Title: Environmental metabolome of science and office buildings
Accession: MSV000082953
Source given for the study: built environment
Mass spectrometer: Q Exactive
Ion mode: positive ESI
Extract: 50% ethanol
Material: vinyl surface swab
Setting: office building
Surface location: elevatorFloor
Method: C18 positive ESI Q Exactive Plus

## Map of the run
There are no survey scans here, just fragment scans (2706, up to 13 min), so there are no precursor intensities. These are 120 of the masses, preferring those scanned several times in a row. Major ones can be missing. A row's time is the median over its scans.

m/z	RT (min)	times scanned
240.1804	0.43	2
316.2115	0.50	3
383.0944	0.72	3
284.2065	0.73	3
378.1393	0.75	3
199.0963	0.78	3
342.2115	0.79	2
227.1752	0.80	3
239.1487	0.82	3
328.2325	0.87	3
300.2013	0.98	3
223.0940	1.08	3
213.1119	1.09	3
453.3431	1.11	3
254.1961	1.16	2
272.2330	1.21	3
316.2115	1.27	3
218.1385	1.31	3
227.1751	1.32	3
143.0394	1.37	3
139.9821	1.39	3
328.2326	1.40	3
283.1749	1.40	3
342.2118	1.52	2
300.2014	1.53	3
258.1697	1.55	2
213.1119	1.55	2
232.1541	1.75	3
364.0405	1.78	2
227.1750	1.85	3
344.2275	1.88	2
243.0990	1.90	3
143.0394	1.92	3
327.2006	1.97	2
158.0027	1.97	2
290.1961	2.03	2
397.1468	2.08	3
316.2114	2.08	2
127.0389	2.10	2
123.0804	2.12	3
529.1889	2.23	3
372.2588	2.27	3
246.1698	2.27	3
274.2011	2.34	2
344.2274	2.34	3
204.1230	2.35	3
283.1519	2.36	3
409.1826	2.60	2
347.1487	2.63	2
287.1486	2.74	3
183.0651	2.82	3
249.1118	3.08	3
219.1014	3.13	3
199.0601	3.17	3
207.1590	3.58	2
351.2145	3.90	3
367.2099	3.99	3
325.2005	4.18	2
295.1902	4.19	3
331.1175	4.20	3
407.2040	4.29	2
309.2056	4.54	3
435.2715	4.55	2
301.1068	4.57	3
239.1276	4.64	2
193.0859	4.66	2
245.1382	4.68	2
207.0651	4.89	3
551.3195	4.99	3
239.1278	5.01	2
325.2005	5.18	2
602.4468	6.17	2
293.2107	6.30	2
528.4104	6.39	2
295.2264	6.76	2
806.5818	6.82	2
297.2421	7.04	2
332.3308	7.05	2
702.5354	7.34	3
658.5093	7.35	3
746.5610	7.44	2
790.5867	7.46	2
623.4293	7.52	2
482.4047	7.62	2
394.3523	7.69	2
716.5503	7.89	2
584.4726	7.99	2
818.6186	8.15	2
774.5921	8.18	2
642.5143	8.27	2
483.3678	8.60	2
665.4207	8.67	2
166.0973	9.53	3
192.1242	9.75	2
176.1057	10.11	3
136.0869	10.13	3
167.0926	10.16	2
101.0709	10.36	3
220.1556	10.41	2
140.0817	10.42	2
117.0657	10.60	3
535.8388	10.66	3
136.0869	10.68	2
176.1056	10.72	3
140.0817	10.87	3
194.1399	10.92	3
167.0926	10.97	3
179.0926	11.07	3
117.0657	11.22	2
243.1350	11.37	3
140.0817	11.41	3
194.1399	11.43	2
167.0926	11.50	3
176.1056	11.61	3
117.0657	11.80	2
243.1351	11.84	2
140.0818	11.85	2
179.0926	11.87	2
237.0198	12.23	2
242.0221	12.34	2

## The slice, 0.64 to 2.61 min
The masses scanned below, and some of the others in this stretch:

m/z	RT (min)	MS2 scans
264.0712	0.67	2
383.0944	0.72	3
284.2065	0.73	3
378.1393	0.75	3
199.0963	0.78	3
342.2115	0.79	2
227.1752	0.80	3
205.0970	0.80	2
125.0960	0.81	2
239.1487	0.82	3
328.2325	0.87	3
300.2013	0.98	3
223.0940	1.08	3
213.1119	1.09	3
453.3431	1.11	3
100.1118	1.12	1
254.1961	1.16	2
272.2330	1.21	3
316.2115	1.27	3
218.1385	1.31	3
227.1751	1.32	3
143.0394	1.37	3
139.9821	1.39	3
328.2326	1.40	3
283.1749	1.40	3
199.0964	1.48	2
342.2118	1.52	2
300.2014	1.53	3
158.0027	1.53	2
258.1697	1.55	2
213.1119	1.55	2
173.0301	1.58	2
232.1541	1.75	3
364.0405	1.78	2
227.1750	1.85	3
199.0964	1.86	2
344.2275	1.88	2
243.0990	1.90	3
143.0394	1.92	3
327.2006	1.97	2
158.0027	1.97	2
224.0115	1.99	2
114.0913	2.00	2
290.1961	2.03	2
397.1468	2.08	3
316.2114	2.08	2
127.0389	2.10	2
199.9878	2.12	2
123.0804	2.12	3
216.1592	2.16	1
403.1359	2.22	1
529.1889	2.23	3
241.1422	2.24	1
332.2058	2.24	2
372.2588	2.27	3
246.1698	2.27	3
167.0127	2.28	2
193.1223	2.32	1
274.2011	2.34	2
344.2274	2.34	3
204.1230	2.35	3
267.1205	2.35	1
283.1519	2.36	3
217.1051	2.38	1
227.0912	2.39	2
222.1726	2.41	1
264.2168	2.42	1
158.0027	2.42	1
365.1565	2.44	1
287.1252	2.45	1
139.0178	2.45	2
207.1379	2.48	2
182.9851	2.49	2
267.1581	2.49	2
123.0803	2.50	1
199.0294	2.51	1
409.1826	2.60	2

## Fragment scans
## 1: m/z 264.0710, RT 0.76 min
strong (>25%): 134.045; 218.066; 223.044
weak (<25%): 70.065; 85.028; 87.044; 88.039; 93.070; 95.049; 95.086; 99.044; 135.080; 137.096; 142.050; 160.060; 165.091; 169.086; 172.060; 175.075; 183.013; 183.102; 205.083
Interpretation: Ion formula C9H14NO8+; adduct and structure open. Class: Carboxylic acids and derivatives.

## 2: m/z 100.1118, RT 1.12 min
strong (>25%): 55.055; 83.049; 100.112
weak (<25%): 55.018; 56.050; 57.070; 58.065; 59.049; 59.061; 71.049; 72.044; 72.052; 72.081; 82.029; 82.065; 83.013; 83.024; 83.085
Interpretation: Peaks explained: 83.085 C6H11+, 57.070 C4H9+, 55.055 C4H7+. Ion formula C6H14N+; adduct and structure open.

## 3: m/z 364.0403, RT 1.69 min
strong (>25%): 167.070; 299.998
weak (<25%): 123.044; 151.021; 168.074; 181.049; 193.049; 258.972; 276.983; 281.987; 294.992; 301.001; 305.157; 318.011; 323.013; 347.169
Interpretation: Small ions: 123.044 C7H7O2+. No formula scored well. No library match.

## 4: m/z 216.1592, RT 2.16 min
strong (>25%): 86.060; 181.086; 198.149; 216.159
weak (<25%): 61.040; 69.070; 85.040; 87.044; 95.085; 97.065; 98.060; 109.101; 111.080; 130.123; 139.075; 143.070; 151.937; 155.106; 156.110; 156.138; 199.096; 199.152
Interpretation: Mass differences fit H2O to 198.149. Assigned ions: 198.149 C11H20NO2+, 155.106 C9H15O2+, 130.123 C7H16NO+, 95.085 C7H11+, 87.044 C4H7O2+, 86.060 C4H8NO+. C11H22NO3+; most likely C11H21NO3 as [M+H]+. No structure assigned.

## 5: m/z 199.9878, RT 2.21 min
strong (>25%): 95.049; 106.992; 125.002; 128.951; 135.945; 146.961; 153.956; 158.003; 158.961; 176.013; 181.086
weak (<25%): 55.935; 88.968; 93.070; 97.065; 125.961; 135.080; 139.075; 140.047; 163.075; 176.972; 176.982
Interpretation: Probably not a sample metabolite as such: iron adduct ion, FeC5H8N2O3+.

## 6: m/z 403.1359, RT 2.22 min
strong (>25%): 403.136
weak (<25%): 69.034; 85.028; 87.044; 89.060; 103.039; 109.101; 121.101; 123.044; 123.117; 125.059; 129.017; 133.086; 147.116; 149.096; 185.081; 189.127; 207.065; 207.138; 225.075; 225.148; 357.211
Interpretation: Ion formula probably C19H24NaO8+. A better scan would help confirm this.

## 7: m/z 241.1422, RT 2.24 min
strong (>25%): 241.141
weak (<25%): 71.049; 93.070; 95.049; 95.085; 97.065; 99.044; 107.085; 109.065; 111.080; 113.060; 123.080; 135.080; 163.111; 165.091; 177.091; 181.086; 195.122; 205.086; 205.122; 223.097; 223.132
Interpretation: Mass differences fit H2O to 223.132, 2 H2O to 205.122, C6H10O4 to 95.085. Small ions: 165.091 C10H13O2+, 123.080 C8H11O+, 111.080 C7H11O+, 99.044 C5H7O2+, 95.049 C6H7O+. No formula scored well. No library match.

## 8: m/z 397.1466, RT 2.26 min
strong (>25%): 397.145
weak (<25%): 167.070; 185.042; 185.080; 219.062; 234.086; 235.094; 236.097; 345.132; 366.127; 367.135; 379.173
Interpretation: Mass differences fit C6H10O5 to 235.094. Tentatively Dihydrosyringin, COc1cc(CCCO)cc(OC)c1OC1OC(CO)C(O)C(O)C1O or a related isomer (C17H26O9, [M+Na]+).
Possible structures for C17H26O9 [M+Na]+ (probability): Dihydrosyringin, COc1cc(CCCO)cc(OC)c1OC1OC(CO)C(O)C(O)C1O (0.41); other (0.59)

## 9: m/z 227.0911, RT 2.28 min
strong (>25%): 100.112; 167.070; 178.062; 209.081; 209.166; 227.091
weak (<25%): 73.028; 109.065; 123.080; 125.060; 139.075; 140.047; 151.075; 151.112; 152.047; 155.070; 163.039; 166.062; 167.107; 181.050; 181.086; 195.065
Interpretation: Mass differences fit H2O to 209.081, CH4O to 195.065, CH2O2 to 181.086, C2H4O2 to 167.070. Assigned ions: 209.081 C11H13O4+, 195.065 C10H11O4+, 167.070 C9H11O3+. Ion formula probably C11H15O5+. Possibly formed in the source.

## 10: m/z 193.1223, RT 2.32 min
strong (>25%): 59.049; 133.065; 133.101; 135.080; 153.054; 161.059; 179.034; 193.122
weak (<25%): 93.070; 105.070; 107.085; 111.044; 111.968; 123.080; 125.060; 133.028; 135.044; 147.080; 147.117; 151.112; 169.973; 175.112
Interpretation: Mass differences fit H2O to 175.112, C2H4O2 to 133.101, C5H8 to 125.060. Ion formula C12H17O2+; adduct and structure open.

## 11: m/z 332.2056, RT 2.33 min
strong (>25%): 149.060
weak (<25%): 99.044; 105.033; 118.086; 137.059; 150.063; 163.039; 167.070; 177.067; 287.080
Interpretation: Ion formula probably C16H30NO6+. A better scan would help confirm this.

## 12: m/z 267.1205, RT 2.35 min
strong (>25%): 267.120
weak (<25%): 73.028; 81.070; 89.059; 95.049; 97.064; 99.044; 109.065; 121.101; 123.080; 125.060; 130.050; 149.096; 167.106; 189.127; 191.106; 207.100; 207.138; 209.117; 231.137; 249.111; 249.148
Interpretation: Mass differences fit H2O to 249.111, C2H4O2 to 207.100. C12H20NaO5+; most likely C12H20O5 as [M+Na]+. No structure assigned.

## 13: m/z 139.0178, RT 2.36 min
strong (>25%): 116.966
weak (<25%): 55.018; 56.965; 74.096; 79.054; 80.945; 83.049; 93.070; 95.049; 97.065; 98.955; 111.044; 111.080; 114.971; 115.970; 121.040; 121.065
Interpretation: No formula scored well. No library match.

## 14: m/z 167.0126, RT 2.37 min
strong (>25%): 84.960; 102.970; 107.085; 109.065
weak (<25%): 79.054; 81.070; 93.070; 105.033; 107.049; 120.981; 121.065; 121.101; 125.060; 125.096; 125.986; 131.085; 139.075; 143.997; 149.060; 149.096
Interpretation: Probably not a sample metabolite as such: calcium adduct ion, CaC5H7N2O2+.

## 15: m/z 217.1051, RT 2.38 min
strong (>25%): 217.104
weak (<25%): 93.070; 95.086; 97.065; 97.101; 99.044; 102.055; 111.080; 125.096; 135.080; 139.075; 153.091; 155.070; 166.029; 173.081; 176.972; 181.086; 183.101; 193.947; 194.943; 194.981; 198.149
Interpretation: Ion formula probably C9H14N4NaO+. A better scan would help confirm this.

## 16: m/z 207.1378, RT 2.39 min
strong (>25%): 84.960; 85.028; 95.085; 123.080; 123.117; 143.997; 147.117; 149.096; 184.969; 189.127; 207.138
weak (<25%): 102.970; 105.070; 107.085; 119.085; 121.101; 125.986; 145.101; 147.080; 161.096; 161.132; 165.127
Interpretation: Mass differences fit H2O to 189.127, C2H2O to 165.127, CH2O2 to 161.132, C2H4O2 to 147.117. Fragment formulas: 189.127 C13H17O+, 149.096 C10H13O+, 123.117 C9H15+, 123.080 C8H11O+, 95.085 C7H11+, 85.028 C4H5O2+. C13H19O2+; most likely C13H18O2 as [M+H]+. No structure assigned.
Possible structures for C13H18O2 [M+H]+ (probability): 3,5,5-trimethyl-4-[(E)-3-oxobut-1-enyl]cyclohex-3-en-1-one, CC(=O)C=CC1=C(C)CC(=O)CC1(C)C (0.07); 4-Oxo-b-ionone, CC(=O)C=CC1=C(C)C(=O)CCC1(C)C (0.03); other (0.90)

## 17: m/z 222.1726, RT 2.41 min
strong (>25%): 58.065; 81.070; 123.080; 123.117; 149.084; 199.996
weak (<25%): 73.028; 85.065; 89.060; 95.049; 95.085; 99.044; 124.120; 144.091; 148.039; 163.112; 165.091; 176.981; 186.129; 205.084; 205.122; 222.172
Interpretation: Small ions: 163.112 C11H15O+, 58.065 C3H8N+. No formula scored well. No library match.

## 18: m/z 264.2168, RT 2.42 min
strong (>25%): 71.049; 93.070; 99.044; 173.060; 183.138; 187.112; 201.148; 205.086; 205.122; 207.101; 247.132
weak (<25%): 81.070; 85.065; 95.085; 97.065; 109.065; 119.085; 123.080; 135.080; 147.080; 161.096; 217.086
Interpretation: C13H30NO4+; most likely C13H26O4 as [M+NH4]+. No structure assigned.

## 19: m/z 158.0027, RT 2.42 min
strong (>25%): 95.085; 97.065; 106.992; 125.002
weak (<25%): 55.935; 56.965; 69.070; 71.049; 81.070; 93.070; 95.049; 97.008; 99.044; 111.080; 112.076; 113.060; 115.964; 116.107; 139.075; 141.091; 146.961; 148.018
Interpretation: No formula scored well. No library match.

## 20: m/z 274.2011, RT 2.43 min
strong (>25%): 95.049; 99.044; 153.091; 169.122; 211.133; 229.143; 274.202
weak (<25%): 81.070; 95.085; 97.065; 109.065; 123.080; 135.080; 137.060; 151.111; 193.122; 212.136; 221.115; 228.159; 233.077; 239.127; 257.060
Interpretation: Mass differences fit C2H7N to 229.143, C2H6O to 228.159. Fragment formulas: 211.133 C12H19O3+, 169.122 C10H17O2+, 99.044 C5H7O2+, 95.049 C6H7O+. C14H28NO4+; most likely C14H24O4 as [M+NH4]+. No structure assigned.

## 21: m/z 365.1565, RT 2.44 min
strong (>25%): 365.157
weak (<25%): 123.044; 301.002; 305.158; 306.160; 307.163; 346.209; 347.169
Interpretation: Ion formula probably C17H26NaO7+. A better scan would help confirm this.

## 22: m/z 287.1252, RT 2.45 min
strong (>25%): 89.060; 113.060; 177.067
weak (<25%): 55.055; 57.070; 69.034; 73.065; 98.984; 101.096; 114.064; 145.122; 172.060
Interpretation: C10H24O7P+; most likely C10H23O7P as [M+H]+. No structure assigned. Class: Organic phosphoric acids and derivatives.
Possible structures for C10H23O7P [M+H]+ (probability): CCCCOCCOCCOP(=O)(O)OCCO (in silico) (0.09); 2-[2-(2-butoxyethoxy)ethoxy]ethyl dihydrogen phosphate, CCCCOCCOCCOCCOP(=O)(O)O (in silico) (0.06); other (0.85)

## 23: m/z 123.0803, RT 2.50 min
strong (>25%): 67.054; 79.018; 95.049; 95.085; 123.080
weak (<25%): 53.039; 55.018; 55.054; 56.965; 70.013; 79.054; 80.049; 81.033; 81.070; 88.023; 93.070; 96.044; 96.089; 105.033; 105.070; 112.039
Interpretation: Mass differences fit H2O to 105.070, CO to 95.085, C2H4 to 95.049, C2H2O to 81.070. C8H11O+; most likely C8H10O as [M+H]+. No structure assigned.

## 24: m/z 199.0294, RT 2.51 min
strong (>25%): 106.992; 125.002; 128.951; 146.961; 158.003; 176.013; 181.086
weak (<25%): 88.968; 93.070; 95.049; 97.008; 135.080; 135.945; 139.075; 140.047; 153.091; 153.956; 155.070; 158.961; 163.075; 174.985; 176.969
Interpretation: No formula scored well. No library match.

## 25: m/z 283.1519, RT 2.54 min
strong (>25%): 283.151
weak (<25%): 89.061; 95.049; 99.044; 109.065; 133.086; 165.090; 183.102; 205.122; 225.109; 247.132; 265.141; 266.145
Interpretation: Mass differences fit H2O to 265.141. Small ions: 133.086 C6H13O3+, 99.044 C5H7O2+. Tentative formulas, best first: C13H24NaO5+ 0.28. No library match.

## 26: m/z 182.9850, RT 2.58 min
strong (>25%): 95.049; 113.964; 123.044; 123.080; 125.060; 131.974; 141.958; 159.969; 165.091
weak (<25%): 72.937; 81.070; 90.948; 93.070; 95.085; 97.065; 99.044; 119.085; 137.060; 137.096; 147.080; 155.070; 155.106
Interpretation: Probably not a sample metabolite as such: iron adduct ion, FeC5H7N2O2+.

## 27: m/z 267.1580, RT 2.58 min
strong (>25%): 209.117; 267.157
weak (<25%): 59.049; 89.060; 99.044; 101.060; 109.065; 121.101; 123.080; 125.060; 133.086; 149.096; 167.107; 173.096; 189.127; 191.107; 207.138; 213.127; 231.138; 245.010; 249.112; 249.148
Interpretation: Mass differences fit H2O to 249.148, 2 H2O to 231.138, C2H4O2 to 207.138, C6H10O4 to 121.101. Small ions: 167.107 C10H15O2+, 109.065 C7H9O+, 99.044 C5H7O2+, 89.060 C4H9O2+, 59.049 C3H7O+. Tentative formulas, best first: C15H23O4+ 0.87. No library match.

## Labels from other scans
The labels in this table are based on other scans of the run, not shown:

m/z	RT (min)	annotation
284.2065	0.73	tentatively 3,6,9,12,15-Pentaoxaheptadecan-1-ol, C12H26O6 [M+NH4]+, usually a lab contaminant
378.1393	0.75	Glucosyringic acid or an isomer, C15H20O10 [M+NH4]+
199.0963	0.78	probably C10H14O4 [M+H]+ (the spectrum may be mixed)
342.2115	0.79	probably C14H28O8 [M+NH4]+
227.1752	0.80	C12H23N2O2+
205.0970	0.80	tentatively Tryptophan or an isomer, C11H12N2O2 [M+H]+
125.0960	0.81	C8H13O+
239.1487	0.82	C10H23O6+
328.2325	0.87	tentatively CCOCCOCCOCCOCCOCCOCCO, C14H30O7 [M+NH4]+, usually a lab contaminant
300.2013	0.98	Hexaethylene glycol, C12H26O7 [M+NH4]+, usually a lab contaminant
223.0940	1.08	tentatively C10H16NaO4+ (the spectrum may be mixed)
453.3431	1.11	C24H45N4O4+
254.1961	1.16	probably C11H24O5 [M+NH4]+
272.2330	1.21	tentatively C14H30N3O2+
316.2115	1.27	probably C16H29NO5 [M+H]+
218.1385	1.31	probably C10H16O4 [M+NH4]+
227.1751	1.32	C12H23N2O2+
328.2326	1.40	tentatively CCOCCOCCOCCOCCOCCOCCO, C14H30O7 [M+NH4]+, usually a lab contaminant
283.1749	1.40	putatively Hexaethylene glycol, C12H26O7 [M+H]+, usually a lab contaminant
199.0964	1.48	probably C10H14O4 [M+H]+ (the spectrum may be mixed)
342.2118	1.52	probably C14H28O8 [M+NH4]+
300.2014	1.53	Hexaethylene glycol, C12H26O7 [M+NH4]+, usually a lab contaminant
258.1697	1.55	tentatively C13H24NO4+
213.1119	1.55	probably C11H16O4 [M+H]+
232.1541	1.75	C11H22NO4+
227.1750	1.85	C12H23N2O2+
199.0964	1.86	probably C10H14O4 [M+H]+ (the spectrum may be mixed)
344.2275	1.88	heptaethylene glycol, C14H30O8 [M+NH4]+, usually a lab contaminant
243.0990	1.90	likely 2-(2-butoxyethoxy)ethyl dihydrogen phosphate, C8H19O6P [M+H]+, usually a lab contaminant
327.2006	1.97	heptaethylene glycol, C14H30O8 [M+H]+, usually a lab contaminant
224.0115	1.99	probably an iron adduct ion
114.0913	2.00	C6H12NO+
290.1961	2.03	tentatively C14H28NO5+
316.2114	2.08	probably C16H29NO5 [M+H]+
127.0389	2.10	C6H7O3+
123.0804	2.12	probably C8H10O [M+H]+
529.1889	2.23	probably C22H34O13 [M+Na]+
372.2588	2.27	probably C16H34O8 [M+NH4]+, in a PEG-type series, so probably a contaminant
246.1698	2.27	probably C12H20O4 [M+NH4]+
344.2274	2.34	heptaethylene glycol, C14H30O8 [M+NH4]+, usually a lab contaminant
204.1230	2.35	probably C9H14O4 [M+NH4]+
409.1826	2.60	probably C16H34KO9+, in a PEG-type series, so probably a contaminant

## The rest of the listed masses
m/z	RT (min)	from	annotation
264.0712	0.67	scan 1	C9H14NO8+
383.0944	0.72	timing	probably [M+Na]+ of the molecule that gives 378.1393 (Glucosyringic acid or an isomer)
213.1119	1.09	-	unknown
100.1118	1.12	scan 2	C6H14N+
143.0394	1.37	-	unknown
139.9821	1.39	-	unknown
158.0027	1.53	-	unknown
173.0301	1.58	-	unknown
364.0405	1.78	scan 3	unknown
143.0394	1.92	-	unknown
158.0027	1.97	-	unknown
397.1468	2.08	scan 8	tentatively Dihydrosyringin or an isomer, C17H26O9 [M+Na]+
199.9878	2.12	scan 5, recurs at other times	probably an iron adduct ion (perhaps background, or a peak's tail)
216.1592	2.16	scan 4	probably C11H21NO3 [M+H]+
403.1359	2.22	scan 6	tentatively C19H24NaO8+
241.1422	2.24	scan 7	unknown
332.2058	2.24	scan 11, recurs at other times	tentatively C16H30NO6+ (perhaps background, or a peak's tail)
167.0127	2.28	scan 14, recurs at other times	probably a calcium adduct ion (perhaps background, or a peak's tail)
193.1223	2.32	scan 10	C12H17O2+
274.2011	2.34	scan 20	probably C14H24O4 [M+NH4]+
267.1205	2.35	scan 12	probably C12H20O5 [M+Na]+
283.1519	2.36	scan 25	unknown
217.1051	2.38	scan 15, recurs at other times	tentatively C9H14N4NaO+ (perhaps background, or a peak's tail)
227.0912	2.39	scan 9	tentatively C11H15O5+
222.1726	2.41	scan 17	unknown
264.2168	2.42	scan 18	probably C13H26O4 [M+NH4]+
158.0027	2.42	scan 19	unknown
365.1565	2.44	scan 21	tentatively C17H26NaO7+, in a PEG-type series, so probably a contaminant
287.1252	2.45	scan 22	probably C10H23O7P [M+H]+
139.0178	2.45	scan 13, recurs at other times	unknown (perhaps background, or a peak's tail)
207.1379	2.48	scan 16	probably C13H18O2 [M+H]+
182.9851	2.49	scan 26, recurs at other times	probably an iron adduct ion (perhaps background, or a peak's tail)
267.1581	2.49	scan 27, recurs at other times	unknown (perhaps background, or a peak's tail)
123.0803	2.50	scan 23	probably C8H10O [M+H]+
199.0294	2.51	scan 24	unknown

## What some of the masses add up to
- At 0.75 min, 2 masses probably come from one molecule, Glucosyringic acid or an isomer (C15H20O10): 378.1393 [M+NH4]+ and 383.0944 [M+Na]+.